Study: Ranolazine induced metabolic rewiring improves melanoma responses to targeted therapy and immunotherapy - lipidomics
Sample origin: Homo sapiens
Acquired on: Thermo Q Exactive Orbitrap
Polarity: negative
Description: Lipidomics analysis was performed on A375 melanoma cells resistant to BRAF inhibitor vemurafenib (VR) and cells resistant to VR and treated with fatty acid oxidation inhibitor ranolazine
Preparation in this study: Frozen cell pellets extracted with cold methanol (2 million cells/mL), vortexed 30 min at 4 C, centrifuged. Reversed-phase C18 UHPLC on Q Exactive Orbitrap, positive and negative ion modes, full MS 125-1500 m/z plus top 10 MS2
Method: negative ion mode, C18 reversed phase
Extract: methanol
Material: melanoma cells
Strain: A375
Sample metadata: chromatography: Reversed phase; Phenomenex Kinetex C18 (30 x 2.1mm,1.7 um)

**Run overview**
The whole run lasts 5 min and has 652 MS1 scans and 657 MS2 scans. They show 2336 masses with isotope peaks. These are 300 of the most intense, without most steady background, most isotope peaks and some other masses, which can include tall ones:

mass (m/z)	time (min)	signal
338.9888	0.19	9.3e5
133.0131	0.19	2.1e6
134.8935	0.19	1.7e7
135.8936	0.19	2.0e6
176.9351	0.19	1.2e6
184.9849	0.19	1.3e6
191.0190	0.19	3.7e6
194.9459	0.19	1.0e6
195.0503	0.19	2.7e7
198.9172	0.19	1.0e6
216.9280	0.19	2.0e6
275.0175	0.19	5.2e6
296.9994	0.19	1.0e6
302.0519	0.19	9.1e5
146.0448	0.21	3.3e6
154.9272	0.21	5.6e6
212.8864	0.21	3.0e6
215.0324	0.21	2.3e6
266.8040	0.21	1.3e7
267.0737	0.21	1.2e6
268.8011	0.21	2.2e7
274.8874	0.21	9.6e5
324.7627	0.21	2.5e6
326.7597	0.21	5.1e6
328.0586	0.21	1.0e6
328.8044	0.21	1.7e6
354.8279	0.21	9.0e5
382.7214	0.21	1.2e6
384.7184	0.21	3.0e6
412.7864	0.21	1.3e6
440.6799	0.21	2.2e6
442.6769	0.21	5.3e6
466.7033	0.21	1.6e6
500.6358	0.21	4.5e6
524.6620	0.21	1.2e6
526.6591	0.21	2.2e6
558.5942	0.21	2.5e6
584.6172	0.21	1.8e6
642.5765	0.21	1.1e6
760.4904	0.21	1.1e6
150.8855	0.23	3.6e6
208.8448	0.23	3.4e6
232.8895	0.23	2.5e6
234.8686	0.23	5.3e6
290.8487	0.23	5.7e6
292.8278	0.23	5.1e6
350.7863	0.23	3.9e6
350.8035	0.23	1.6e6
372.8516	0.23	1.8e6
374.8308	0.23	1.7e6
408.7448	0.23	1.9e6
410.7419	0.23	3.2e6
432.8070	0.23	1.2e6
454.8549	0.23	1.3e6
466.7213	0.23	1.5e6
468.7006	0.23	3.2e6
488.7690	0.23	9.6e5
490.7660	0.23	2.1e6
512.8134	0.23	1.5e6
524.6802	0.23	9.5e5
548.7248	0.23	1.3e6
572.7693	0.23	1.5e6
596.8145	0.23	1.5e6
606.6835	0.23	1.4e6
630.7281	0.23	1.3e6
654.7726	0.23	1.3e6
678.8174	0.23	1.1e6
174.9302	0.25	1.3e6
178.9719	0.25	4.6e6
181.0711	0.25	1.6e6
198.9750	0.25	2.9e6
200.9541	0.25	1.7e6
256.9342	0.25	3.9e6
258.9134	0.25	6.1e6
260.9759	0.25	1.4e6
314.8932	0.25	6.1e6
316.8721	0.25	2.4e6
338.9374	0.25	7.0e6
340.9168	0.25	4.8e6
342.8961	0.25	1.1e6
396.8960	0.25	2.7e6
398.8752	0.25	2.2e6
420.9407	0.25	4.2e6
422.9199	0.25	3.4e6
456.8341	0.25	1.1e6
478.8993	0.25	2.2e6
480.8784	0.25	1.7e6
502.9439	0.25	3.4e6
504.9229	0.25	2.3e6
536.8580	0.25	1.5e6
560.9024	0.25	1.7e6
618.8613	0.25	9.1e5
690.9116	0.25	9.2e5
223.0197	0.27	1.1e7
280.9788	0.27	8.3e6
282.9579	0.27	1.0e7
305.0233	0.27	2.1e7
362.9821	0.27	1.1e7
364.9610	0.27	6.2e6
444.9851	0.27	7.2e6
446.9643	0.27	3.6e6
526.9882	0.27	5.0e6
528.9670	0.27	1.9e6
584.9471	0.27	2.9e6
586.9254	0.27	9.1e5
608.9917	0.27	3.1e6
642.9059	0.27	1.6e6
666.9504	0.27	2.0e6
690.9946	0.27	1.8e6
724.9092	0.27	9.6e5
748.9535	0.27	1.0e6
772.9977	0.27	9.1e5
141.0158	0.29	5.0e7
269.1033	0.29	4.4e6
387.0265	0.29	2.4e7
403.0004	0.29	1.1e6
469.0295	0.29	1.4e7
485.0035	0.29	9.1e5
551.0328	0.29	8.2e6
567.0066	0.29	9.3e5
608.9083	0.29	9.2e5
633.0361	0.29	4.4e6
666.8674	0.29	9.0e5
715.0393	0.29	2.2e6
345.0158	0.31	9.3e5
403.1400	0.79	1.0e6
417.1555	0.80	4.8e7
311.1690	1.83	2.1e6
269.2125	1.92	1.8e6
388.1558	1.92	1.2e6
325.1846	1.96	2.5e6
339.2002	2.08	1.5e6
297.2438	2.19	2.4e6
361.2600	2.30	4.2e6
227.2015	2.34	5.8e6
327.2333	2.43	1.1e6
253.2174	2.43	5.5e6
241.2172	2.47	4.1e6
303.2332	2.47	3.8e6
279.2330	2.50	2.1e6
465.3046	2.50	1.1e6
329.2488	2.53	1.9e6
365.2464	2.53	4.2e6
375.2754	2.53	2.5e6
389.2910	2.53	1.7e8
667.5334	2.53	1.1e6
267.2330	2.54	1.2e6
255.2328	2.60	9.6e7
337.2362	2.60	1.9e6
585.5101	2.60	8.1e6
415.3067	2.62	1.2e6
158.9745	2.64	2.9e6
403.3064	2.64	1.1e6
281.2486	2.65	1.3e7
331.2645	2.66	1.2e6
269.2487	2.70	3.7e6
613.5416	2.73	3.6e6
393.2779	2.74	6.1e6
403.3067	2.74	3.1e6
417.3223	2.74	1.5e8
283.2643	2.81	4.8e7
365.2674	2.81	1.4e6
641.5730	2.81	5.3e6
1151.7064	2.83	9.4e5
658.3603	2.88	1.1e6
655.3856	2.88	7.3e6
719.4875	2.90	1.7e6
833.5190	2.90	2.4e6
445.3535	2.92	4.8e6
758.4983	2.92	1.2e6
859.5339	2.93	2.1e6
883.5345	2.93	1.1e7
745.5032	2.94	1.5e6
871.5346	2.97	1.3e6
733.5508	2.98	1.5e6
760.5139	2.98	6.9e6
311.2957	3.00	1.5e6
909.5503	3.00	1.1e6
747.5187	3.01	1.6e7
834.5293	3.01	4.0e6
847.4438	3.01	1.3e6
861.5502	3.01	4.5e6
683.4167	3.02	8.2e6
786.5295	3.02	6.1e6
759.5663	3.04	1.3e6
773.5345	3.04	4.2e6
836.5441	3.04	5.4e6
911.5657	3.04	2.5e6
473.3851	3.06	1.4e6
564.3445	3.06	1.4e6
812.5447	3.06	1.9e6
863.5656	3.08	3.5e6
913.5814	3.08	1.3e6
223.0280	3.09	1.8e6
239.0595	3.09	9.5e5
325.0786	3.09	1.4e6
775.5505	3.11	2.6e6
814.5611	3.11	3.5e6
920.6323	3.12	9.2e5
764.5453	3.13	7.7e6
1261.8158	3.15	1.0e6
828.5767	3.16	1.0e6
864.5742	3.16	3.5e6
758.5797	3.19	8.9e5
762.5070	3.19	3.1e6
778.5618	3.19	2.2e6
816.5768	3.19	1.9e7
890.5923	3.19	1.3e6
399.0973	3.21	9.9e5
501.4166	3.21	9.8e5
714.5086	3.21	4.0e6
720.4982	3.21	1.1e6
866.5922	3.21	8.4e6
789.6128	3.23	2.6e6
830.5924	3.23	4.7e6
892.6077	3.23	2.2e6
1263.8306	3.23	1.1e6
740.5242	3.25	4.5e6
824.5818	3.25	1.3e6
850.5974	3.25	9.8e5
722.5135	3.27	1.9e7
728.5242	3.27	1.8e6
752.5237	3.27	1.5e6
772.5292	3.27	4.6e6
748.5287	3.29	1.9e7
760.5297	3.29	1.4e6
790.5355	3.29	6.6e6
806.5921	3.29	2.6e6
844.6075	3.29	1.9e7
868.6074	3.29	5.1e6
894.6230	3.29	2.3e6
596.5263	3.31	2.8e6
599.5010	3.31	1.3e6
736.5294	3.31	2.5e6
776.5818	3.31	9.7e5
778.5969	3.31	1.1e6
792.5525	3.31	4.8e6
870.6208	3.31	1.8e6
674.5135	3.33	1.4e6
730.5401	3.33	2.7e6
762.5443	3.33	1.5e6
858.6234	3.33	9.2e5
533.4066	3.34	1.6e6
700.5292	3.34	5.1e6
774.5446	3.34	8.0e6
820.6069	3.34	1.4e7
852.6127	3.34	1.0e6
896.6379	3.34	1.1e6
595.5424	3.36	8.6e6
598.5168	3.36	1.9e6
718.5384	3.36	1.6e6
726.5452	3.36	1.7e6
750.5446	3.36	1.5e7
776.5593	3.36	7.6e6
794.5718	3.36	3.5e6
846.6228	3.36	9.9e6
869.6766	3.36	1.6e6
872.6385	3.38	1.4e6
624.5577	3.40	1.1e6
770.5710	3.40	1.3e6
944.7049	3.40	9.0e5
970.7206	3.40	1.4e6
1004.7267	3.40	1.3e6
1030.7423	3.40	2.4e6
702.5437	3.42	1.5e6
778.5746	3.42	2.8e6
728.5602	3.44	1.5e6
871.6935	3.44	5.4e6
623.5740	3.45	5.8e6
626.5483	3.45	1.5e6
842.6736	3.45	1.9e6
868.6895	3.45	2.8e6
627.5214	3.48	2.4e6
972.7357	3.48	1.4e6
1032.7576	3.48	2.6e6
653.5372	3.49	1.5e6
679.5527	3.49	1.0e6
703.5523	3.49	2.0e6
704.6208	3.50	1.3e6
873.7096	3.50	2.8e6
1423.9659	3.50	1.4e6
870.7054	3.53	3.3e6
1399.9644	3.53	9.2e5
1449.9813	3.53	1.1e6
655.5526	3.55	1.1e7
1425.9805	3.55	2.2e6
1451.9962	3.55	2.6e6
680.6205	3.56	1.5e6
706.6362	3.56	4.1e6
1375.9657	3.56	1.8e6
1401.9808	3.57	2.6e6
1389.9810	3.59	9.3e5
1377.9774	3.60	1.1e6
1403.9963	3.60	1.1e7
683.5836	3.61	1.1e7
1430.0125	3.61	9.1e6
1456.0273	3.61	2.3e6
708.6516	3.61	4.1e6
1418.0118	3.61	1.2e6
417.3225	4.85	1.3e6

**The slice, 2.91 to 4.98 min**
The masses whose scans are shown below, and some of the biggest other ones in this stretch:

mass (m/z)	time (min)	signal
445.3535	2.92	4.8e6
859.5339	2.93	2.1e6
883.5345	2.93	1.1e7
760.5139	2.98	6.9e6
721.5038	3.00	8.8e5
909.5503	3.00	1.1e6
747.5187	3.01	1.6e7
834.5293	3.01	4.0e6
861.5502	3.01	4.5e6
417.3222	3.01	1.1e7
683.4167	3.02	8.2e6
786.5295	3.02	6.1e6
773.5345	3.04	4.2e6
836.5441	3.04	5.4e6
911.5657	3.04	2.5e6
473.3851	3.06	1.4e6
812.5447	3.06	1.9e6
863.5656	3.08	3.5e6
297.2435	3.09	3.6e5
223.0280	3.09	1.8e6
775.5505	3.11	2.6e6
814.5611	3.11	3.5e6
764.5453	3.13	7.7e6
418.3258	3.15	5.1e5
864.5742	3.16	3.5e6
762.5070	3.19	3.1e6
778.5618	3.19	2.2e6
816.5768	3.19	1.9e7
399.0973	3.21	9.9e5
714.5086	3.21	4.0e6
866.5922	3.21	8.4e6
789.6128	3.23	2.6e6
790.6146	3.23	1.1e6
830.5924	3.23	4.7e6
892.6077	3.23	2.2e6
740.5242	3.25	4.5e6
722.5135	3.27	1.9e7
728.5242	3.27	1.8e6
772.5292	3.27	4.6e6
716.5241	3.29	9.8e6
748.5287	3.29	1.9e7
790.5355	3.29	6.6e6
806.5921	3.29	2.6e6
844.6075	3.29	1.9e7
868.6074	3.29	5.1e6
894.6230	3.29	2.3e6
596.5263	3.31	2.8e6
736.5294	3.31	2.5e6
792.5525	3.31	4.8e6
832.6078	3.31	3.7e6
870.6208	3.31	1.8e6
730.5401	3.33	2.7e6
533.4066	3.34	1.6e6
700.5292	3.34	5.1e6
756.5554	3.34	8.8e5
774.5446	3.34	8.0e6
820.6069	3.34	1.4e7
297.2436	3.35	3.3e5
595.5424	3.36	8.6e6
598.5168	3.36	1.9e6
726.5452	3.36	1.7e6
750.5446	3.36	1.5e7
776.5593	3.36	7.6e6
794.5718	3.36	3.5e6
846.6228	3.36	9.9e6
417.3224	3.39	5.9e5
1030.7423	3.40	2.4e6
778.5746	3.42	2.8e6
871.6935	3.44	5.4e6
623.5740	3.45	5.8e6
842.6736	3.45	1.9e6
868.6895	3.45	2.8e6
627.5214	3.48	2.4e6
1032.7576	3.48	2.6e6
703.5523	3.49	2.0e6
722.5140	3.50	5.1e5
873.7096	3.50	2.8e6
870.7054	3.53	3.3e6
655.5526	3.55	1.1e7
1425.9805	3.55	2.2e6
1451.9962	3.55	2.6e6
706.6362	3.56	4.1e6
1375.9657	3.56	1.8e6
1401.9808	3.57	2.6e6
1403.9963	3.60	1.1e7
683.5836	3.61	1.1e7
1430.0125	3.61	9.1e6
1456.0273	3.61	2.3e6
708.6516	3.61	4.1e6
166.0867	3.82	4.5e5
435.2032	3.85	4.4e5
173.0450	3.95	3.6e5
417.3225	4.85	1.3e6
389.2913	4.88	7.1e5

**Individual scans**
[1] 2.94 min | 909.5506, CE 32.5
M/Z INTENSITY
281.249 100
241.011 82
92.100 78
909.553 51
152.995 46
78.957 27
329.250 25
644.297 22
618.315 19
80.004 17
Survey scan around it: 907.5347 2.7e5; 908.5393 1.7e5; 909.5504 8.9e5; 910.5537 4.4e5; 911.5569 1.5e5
Peaks explained: 281.249 C18H33O2-, 241.011 C6H10O8P-. Level 3: PI 18:1_22:5 | C49H83O13P | [M-H]-.

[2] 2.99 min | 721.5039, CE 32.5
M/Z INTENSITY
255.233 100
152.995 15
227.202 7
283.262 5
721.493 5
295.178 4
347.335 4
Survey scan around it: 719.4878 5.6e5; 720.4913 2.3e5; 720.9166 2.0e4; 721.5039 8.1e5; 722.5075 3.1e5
Level 3: PG 16:0_16:0 | C38H75O10P | [M-H]-. The spectrum gives chain length, not branching or attachment site.

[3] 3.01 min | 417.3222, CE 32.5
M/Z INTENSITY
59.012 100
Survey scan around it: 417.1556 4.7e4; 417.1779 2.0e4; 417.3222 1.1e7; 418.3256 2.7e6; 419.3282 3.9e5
The ion is C23H45O6-. A better scan would help confirm this.

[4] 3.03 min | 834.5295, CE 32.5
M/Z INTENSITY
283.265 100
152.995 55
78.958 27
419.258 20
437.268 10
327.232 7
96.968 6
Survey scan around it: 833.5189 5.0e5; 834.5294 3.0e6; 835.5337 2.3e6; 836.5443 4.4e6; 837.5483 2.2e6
Fragments: 437.268 C28H37O4-, 283.265 C18H35O2-, 152.995 C3H6O5P-. Ion C46H77NO10P-, likely [M-H]- of C46H78NO10P; structure open. Class: Glycerophospholipids.

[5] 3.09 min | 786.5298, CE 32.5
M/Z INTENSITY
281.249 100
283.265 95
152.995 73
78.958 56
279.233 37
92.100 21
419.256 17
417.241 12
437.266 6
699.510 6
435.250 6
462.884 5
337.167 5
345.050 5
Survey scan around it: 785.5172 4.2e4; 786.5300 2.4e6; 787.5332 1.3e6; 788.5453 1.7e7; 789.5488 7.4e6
Ion C42H77NO10P-, likely [M-H]- of C42H78NO10P; structure open.

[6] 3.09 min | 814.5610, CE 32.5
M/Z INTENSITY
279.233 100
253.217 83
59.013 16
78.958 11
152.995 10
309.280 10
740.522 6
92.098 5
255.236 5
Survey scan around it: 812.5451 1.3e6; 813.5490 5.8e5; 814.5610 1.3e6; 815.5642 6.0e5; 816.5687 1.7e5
Assigned product ions: 279.233 C18H31O2-, 253.217 C16H29O2-. Fragments are those of a phosphatidylcholine. Mass fits PC 16:1_18:2, C42H78NO8P, as [M+CH3COO]-.

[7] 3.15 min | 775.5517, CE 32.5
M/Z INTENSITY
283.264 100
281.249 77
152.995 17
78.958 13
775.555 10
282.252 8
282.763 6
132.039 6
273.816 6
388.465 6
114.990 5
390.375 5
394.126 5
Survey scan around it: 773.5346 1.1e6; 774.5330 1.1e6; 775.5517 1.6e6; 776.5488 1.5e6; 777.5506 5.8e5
PG 18:0_18:1, C42H81O10P, [M-H]-; phosphatidylglycerol (or its isomer BMP) by its class-specific fragments.

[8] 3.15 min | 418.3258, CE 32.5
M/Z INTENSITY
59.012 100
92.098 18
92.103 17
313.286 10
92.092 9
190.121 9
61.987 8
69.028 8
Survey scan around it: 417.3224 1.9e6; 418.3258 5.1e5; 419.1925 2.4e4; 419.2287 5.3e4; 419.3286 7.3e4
Best ion formula, uncertain: C23H45O6-. The selected precursor is its M+1 isotope peak.

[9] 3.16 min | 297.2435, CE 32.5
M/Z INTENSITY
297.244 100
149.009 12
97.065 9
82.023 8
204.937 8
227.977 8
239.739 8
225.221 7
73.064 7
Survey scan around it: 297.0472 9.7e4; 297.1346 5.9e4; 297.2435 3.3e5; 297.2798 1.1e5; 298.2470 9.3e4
Best ion formula, uncertain: C18H33O3-. A better scan would help confirm this.

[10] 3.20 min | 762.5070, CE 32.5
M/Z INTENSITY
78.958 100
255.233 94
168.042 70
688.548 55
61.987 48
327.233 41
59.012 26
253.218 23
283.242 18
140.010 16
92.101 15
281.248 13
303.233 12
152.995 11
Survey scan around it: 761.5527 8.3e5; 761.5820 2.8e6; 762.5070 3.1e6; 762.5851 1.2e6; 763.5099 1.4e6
Fragments: 327.233 C22H31O2-, 255.233 C16H31O2-, 253.218 C16H29O2-, 168.042 C4H11NO4P-. PE 16:0_22:6, C43H74NO8P, [M-H]-; phosphatidylethanolamine by its class-specific fragments. Chain lengths come from the fragments; sn-positions and double-bond positions are open.

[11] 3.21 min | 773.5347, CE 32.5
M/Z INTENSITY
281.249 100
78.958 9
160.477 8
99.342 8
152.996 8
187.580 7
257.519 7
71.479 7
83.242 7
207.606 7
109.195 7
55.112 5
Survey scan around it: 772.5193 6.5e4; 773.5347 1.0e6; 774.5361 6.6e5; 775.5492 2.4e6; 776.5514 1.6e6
Fragment formulas: 281.249 C18H33O2-, 152.996 C3H6O5P-. Ion C42H78O10P-, likely [M-H]- of C42H79O10P; structure open.

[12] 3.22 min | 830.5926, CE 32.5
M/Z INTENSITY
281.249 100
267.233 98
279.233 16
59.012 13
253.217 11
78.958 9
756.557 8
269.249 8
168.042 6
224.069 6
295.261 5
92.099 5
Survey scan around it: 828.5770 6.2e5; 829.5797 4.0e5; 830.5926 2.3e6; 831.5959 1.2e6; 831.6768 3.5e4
Fragment formulas: 281.249 C18H33O2-, 267.233 C17H31O2-. phosphatidylcholine; PC 17:1_18:1; C43H82NO8P; [M+CH3COO]-. Chain lengths come from the fragments; sn-positions and double-bond positions are open.

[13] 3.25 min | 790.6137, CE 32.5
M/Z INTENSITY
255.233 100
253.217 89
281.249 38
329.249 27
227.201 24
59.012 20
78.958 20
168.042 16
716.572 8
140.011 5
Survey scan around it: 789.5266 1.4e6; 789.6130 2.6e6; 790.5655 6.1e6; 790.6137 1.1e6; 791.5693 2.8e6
Likely the lipid SM 36:1;O2 (C41H83N2O6P, [M+CH3COO]-). The selected precursor is its M+1 isotope peak. The spectrum may be mixed.

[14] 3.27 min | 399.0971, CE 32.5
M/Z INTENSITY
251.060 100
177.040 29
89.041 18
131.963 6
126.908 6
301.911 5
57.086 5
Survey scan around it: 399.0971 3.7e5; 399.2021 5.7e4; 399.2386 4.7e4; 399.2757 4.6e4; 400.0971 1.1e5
Candidate ion formulas, none certain: C14H23O11S-, score 0.11.

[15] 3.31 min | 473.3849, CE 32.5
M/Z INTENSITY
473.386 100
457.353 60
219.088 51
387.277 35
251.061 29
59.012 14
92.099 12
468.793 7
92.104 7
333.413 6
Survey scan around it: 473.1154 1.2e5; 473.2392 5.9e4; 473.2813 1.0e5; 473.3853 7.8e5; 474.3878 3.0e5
Best ion formula, uncertain: C27H53O6-. A better scan would help confirm this.

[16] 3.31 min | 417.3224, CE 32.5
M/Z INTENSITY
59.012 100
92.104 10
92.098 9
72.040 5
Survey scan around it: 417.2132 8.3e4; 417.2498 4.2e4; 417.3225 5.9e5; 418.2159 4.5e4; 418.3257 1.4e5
Best ion formula, uncertain: C23H45O6-. A better scan would help confirm this.

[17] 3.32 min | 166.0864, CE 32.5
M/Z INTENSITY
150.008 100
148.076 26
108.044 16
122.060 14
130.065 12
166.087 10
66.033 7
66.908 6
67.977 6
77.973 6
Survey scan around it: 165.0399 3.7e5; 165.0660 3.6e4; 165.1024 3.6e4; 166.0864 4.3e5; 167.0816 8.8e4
Mass differences fit H2O to 148.076, 2 H2O to 130.065.

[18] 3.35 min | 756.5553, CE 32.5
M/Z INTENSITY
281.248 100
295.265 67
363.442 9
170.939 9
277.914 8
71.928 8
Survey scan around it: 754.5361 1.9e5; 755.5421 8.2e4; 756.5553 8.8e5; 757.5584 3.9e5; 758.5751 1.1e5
Best ion formula, uncertain: C42H79NO8P-.

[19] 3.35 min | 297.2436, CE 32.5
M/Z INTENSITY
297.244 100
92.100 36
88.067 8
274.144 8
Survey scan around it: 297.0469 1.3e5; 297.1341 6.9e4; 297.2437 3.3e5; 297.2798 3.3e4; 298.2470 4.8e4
Best ion formula, uncertain: C18H33O3-.

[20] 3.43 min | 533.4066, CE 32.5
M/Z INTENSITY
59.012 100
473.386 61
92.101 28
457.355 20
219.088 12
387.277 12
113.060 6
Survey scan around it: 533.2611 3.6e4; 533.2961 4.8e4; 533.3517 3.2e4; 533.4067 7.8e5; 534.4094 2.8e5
Candidate ion formulas, none certain: C30H53N4O4-, score 0.10.

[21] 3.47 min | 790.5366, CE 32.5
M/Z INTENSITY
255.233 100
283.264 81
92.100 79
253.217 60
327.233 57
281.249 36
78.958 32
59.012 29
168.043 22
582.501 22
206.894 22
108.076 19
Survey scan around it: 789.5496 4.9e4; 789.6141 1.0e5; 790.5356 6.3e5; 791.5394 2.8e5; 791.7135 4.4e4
Fragment formulas: 327.233 C22H31O2-, 283.264 C18H35O2-, 281.249 C18H33O2-, 255.233 C16H31O2-, 253.217 C16H29O2-, 168.043 C4H11NO4P-. Likely the lipid PE 40:6 (C45H78NO8P, [M-H]-).

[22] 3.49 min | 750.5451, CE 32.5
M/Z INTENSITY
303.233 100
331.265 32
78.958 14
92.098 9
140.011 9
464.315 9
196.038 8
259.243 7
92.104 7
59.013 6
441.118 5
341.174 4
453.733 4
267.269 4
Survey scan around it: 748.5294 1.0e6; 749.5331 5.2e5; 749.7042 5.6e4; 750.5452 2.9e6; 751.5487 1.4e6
Fragment formulas: 464.315 C23H47NO6P-, 303.233 C20H31O2-, 267.269 C18H35O-, 259.243 C19H31-, 196.038 C5H11NO5P-, 140.011 C2H7NO4P-. Likely the lipid PE O-38:5 (C43H78NO7P, [M-H]-).

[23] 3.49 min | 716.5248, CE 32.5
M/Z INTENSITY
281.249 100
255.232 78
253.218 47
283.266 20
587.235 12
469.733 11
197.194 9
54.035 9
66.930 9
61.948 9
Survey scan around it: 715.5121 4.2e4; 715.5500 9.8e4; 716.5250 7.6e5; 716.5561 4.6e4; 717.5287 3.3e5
Fragments: 255.232 C16H31O2-, 253.218 C16H29O2-. The ion is C39H75NO8P-.

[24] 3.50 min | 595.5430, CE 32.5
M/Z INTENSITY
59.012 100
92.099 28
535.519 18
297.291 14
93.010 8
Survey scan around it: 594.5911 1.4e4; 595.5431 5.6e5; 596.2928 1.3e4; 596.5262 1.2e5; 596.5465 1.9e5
Fragments: 535.519 C34H67N2O2-, 297.291 C18H37N2O-, 93.010 C4HN2O-. Ion C36H71N2O4-, likely [M+CH3COO]- of C34H68N2O2; structure open.

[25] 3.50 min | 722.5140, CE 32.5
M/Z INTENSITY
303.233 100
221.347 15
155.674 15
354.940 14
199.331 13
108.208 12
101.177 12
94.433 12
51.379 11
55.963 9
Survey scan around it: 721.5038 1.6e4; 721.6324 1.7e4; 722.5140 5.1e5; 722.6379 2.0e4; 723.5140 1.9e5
Likely the lipid PE O-36:5 (C41H74NO7P, [M-H]-). Much of the strong signal is not assigned to this ion.

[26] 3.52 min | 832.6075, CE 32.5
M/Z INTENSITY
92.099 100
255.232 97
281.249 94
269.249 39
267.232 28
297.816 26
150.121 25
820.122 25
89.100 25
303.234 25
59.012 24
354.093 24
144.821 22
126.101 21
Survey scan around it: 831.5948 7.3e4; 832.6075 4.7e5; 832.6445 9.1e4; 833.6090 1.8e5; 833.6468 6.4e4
Assigned product ions: 281.249 C18H33O2-, 267.232 C17H31O2-, 255.232 C16H31O2-. Best ion formula, uncertain: C45H87NO10P-.

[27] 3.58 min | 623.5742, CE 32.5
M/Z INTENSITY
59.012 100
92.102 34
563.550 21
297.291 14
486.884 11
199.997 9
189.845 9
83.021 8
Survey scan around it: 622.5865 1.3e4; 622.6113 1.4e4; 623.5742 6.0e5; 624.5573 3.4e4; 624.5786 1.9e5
Best ion formula, uncertain: C38H75N2O4-. A better scan would help confirm this.

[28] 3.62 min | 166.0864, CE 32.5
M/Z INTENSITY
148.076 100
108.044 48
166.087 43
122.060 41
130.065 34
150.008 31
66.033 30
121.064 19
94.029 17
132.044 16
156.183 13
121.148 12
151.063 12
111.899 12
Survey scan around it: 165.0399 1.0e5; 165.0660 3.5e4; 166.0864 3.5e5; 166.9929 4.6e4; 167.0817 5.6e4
Mass differences fit H2O to 148.076, 2 H2O to 130.065, CH3NO to 121.064.

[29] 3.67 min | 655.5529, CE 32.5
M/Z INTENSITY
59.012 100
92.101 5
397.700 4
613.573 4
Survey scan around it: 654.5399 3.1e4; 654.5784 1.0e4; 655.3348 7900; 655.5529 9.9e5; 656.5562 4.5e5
Best ion formula, uncertain: C39H75O7-.

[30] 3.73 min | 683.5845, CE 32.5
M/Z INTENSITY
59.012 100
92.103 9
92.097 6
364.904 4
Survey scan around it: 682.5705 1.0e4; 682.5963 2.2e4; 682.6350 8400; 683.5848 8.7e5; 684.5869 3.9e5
Best ion formula, uncertain: C41H79O7-. A better scan would help confirm this.

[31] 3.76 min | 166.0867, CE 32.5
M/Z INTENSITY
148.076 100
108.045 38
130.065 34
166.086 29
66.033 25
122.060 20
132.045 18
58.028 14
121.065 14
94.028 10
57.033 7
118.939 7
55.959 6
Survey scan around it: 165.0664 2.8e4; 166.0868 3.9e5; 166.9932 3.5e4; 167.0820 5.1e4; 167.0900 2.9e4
Mass differences fit H2O to 148.076, 2 H2O to 130.065, CH3NO to 121.065.

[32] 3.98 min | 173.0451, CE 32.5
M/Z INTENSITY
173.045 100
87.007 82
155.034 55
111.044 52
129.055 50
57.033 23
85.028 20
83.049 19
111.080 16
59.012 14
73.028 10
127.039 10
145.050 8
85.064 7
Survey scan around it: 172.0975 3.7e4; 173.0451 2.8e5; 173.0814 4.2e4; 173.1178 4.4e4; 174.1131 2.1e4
Mass differences fit H2O to 155.034, CO to 145.050, CO2 to 129.055, CH2O2 to 127.039.

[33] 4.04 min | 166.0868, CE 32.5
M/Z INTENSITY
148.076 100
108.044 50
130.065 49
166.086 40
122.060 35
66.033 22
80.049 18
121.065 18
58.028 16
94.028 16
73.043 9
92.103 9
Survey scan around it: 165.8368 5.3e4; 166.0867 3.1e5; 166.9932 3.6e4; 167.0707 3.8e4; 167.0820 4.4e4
Mass differences fit H2O to 148.076, 2 H2O to 130.065, CH3NO to 121.065.

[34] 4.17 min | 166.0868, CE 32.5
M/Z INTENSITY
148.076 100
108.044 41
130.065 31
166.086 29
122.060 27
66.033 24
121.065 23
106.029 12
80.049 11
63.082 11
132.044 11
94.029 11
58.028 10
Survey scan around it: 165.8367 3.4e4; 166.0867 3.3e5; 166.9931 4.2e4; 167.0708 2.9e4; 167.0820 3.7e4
Mass differences fit H2O to 148.076, 2 H2O to 130.065, CH3NO to 121.065.

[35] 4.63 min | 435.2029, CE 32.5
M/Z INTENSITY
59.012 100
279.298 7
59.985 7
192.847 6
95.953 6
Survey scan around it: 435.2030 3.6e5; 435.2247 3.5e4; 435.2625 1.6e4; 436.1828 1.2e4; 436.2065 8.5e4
Best ion formula, uncertain: C23H31O8-.

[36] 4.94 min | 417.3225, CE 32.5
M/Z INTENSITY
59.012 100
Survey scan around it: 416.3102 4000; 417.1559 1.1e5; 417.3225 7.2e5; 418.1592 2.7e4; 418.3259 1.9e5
The ion is C23H45O6-. A better scan would help confirm this.

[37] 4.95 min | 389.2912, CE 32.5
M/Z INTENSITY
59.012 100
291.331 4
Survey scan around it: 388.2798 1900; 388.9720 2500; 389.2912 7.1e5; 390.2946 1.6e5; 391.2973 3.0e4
Best ion formula, uncertain: C21H41O6-.

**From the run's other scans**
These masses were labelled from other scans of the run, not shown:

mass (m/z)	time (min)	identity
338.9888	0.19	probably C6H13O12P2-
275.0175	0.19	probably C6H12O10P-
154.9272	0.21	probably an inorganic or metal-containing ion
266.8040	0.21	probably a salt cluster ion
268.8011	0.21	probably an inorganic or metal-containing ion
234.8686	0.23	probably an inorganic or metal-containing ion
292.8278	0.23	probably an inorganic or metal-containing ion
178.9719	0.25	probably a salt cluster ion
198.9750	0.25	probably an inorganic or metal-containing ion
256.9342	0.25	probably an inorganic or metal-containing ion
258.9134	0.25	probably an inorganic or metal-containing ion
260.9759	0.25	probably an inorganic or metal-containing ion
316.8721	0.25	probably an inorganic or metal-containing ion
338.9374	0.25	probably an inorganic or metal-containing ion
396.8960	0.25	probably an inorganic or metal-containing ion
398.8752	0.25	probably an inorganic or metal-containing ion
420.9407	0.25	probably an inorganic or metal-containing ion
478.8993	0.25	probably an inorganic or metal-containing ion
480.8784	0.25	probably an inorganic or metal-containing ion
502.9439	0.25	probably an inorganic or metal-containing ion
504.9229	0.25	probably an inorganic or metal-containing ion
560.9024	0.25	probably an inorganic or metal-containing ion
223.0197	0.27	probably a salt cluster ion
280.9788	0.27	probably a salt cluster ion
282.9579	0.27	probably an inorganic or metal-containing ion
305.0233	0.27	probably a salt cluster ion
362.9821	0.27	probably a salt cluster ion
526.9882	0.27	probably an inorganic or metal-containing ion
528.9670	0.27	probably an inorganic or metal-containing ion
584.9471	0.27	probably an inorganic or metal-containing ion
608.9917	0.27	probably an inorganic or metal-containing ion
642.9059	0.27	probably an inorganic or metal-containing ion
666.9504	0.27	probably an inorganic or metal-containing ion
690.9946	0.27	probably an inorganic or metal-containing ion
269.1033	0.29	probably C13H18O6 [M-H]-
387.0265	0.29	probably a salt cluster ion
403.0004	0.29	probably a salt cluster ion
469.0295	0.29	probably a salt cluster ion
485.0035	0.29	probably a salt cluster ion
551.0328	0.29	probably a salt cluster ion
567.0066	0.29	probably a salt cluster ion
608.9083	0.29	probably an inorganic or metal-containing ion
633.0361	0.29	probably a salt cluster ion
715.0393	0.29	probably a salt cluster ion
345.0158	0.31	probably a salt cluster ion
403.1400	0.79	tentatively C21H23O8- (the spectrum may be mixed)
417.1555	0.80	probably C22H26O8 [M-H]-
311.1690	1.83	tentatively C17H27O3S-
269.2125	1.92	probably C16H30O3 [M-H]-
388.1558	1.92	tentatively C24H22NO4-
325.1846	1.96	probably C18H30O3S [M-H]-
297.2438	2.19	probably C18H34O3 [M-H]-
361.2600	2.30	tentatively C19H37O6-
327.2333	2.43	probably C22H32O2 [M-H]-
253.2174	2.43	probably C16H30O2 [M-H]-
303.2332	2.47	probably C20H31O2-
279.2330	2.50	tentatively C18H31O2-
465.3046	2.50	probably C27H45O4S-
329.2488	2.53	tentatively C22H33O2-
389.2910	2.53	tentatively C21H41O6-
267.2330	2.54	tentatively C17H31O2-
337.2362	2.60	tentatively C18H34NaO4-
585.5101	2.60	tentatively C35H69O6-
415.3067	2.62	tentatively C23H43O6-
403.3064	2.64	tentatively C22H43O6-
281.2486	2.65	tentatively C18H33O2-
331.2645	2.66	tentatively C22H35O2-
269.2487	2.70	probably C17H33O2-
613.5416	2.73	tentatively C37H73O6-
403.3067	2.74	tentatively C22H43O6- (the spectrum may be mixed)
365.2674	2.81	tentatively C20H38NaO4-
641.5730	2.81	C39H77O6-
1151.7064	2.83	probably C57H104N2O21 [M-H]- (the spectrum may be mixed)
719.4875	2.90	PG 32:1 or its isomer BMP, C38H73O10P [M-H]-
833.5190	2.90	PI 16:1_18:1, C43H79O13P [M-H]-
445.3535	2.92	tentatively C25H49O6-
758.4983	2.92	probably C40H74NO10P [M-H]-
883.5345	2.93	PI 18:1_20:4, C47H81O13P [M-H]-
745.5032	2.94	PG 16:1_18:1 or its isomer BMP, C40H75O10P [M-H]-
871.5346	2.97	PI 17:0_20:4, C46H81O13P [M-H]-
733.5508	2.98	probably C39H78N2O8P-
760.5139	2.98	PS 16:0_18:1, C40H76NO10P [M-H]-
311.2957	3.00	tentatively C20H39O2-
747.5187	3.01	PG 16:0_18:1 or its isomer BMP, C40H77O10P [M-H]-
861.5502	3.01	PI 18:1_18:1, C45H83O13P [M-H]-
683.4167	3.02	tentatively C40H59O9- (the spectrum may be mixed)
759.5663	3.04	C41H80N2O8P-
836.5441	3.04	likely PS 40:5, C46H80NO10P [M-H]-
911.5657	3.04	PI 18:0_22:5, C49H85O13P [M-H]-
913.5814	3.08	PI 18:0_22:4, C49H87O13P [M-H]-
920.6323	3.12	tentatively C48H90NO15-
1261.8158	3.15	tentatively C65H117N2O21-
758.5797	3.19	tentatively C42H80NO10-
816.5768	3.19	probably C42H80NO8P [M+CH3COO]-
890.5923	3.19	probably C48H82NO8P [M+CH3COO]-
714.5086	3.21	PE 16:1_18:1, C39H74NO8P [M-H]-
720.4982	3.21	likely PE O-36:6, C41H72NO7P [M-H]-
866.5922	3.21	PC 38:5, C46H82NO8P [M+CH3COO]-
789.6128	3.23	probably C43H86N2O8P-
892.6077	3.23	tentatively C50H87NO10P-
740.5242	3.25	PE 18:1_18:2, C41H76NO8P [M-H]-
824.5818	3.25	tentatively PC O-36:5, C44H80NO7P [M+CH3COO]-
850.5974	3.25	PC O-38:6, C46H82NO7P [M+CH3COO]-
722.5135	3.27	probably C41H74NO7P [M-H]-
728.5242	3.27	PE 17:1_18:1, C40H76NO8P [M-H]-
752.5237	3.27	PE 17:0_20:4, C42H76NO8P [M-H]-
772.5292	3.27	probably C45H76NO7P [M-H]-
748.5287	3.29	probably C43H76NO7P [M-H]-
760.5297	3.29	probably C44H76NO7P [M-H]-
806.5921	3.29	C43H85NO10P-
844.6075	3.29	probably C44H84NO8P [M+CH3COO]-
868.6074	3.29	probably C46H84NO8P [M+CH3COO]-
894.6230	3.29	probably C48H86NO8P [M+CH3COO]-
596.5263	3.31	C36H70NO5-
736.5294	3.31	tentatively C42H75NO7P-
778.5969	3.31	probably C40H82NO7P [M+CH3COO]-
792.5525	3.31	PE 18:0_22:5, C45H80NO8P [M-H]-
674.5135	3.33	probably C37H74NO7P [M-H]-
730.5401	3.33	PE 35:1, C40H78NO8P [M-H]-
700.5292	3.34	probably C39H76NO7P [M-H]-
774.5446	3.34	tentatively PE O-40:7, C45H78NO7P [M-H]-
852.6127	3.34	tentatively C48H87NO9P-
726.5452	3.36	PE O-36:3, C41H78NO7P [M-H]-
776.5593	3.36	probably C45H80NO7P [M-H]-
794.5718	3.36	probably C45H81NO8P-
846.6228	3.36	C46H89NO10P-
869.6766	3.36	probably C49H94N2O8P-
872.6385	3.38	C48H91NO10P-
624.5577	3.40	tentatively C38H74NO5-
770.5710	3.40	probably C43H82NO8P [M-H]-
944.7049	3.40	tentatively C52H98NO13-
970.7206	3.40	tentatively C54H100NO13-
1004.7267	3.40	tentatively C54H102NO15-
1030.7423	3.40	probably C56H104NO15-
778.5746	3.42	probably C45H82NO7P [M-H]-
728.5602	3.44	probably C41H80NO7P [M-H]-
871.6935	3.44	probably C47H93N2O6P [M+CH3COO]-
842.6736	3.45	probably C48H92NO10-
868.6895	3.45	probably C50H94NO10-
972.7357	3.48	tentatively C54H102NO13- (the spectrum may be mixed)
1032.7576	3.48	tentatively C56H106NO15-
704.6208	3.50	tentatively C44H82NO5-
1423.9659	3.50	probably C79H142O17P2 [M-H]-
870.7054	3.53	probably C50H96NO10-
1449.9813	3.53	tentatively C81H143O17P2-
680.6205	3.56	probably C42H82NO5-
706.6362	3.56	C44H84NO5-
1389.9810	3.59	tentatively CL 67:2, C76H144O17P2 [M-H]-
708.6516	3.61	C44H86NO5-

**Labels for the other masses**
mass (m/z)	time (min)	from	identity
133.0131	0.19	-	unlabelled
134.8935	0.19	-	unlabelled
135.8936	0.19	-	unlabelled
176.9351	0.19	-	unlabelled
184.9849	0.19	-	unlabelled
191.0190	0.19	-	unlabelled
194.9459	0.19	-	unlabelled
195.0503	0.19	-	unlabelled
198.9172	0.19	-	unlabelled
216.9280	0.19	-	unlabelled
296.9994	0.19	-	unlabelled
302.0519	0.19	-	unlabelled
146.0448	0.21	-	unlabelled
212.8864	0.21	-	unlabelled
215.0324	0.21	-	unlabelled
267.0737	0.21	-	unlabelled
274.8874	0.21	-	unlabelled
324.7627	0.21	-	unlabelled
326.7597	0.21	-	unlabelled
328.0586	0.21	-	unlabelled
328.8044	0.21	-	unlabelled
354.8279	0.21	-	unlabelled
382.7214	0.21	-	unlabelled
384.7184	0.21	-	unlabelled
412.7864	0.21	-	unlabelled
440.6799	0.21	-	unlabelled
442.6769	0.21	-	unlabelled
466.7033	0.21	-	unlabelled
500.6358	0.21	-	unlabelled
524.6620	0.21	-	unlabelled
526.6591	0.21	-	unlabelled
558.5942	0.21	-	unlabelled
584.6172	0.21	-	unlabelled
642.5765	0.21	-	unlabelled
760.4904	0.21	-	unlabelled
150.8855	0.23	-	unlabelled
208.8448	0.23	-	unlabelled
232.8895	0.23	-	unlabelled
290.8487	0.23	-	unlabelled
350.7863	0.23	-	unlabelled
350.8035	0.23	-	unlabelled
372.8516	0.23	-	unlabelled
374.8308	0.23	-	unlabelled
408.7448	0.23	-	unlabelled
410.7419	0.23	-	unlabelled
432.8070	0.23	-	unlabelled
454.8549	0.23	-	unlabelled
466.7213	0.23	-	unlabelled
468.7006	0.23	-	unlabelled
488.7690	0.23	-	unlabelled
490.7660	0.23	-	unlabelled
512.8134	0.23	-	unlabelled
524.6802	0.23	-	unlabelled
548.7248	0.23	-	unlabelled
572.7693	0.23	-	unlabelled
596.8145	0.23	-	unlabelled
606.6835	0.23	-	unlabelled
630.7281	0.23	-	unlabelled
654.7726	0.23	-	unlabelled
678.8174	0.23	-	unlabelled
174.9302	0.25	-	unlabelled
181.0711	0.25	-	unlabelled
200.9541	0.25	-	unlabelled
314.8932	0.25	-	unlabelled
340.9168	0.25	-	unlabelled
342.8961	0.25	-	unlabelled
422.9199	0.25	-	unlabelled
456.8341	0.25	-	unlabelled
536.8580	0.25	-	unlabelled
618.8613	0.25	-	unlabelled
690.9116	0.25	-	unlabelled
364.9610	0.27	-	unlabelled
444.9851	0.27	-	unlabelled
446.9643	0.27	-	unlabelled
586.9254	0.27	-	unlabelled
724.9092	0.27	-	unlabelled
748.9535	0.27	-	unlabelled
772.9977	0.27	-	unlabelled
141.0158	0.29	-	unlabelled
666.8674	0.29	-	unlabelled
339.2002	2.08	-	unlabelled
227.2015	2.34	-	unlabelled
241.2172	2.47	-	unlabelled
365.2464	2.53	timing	probably [M+Cl]- of the molecule that gives 389.2910 (tentatively C19H38O4)
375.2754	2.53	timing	probably [M+HCOO]- of the molecule that gives 389.2910 (tentatively C19H38O4)
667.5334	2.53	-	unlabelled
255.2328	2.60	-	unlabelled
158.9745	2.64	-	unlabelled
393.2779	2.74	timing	probably [M+Cl]- of the molecule that gives 403.3067 (tentatively C21H42O4)
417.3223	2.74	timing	probably [M+CH3COO]- of the molecule that gives 403.3067 (tentatively C21H42O4)
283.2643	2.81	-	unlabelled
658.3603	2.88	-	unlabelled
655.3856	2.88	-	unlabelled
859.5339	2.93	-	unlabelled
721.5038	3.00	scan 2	PG 16:0_16:0 or its isomer BMP, C38H75O10P [M-H]-
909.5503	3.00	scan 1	PI 18:1_22:5, C49H83O13P [M-H]-
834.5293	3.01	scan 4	probably C46H78NO10P [M-H]-
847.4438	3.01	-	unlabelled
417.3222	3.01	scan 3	probably C23H45O6-
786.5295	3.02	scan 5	probably C42H78NO10P [M-H]-
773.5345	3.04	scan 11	probably C42H79O10P [M-H]-
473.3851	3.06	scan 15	tentatively C27H53O6-
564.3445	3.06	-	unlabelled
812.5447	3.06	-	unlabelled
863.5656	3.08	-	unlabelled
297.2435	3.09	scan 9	tentatively C18H33O3-
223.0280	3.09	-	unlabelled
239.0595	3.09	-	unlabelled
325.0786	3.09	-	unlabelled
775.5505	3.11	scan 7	PG 18:0_18:1 or its isomer BMP, C42H81O10P [M-H]-
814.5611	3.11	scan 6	PC 16:1_18:2, C42H78NO8P [M+CH3COO]-
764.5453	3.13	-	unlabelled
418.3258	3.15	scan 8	perhaps an isotope peak of C23H45O6-
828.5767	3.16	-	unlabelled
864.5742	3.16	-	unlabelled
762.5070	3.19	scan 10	PE 16:0_22:6, C43H74NO8P [M-H]-
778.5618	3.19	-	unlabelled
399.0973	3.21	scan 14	unlabelled
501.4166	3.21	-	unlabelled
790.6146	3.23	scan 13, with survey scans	probably an isotope peak of 789.6128
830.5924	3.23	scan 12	PC 17:1_18:1, C43H82NO8P [M+CH3COO]-
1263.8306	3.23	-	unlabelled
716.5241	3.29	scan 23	probably C39H75NO8P-
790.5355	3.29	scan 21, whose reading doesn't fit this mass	unlabelled
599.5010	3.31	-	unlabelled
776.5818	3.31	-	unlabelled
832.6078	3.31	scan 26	tentatively C45H87NO10P-
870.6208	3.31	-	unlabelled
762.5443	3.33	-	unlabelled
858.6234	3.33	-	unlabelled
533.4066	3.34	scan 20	unlabelled
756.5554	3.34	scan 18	tentatively C42H79NO8P-
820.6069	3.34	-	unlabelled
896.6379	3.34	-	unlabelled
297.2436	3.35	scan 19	tentatively C18H33O3-
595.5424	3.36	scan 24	probably C34H68N2O2 [M+CH3COO]-
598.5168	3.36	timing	probably [M+NO3]- of the molecule that gives 595.5424 (C34H68N2O2)
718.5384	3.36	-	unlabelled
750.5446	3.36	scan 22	likely PE O-38:5, C43H78NO7P [M-H]-
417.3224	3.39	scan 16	tentatively C23H45O6-
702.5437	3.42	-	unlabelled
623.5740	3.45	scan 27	tentatively C38H75N2O4-
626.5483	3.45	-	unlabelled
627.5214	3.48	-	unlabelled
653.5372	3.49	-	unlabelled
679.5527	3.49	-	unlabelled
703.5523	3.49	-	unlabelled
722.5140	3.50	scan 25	likely PE O-36:5, C41H74NO7P [M-H]- (the spectrum may be mixed)
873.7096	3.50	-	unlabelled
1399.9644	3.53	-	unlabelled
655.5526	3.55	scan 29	tentatively C39H75O7-
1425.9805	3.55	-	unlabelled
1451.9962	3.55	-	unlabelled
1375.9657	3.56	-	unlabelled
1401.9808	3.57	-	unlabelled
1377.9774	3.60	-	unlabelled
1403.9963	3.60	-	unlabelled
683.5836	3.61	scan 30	tentatively C41H79O7-
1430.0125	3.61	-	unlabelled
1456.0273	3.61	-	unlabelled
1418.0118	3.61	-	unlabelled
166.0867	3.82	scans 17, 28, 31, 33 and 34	unlabelled
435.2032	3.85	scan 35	tentatively C23H31O8-
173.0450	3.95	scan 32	unlabelled
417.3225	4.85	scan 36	probably C23H45O6-
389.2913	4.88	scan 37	tentatively C21H41O6-

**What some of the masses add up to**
- At 2.53 min, 3 masses probably come from one molecule, C19H38O4: 389.2910 [M+CH3COO]-, 375.2754 [M+HCOO]- and 365.2464 [M+Cl]-.
- At 2.74 min, 3 masses probably come from one molecule, C21H42O4: 403.3067 [M+HCOO]-, 417.3223 [M+CH3COO]- and 393.2779 [M+Cl]-.
- At 3.36 min, 2 masses probably come from one molecule, C34H68N2O2: 595.5424 [M+CH3COO]- and 598.5168 [M+NO3]-.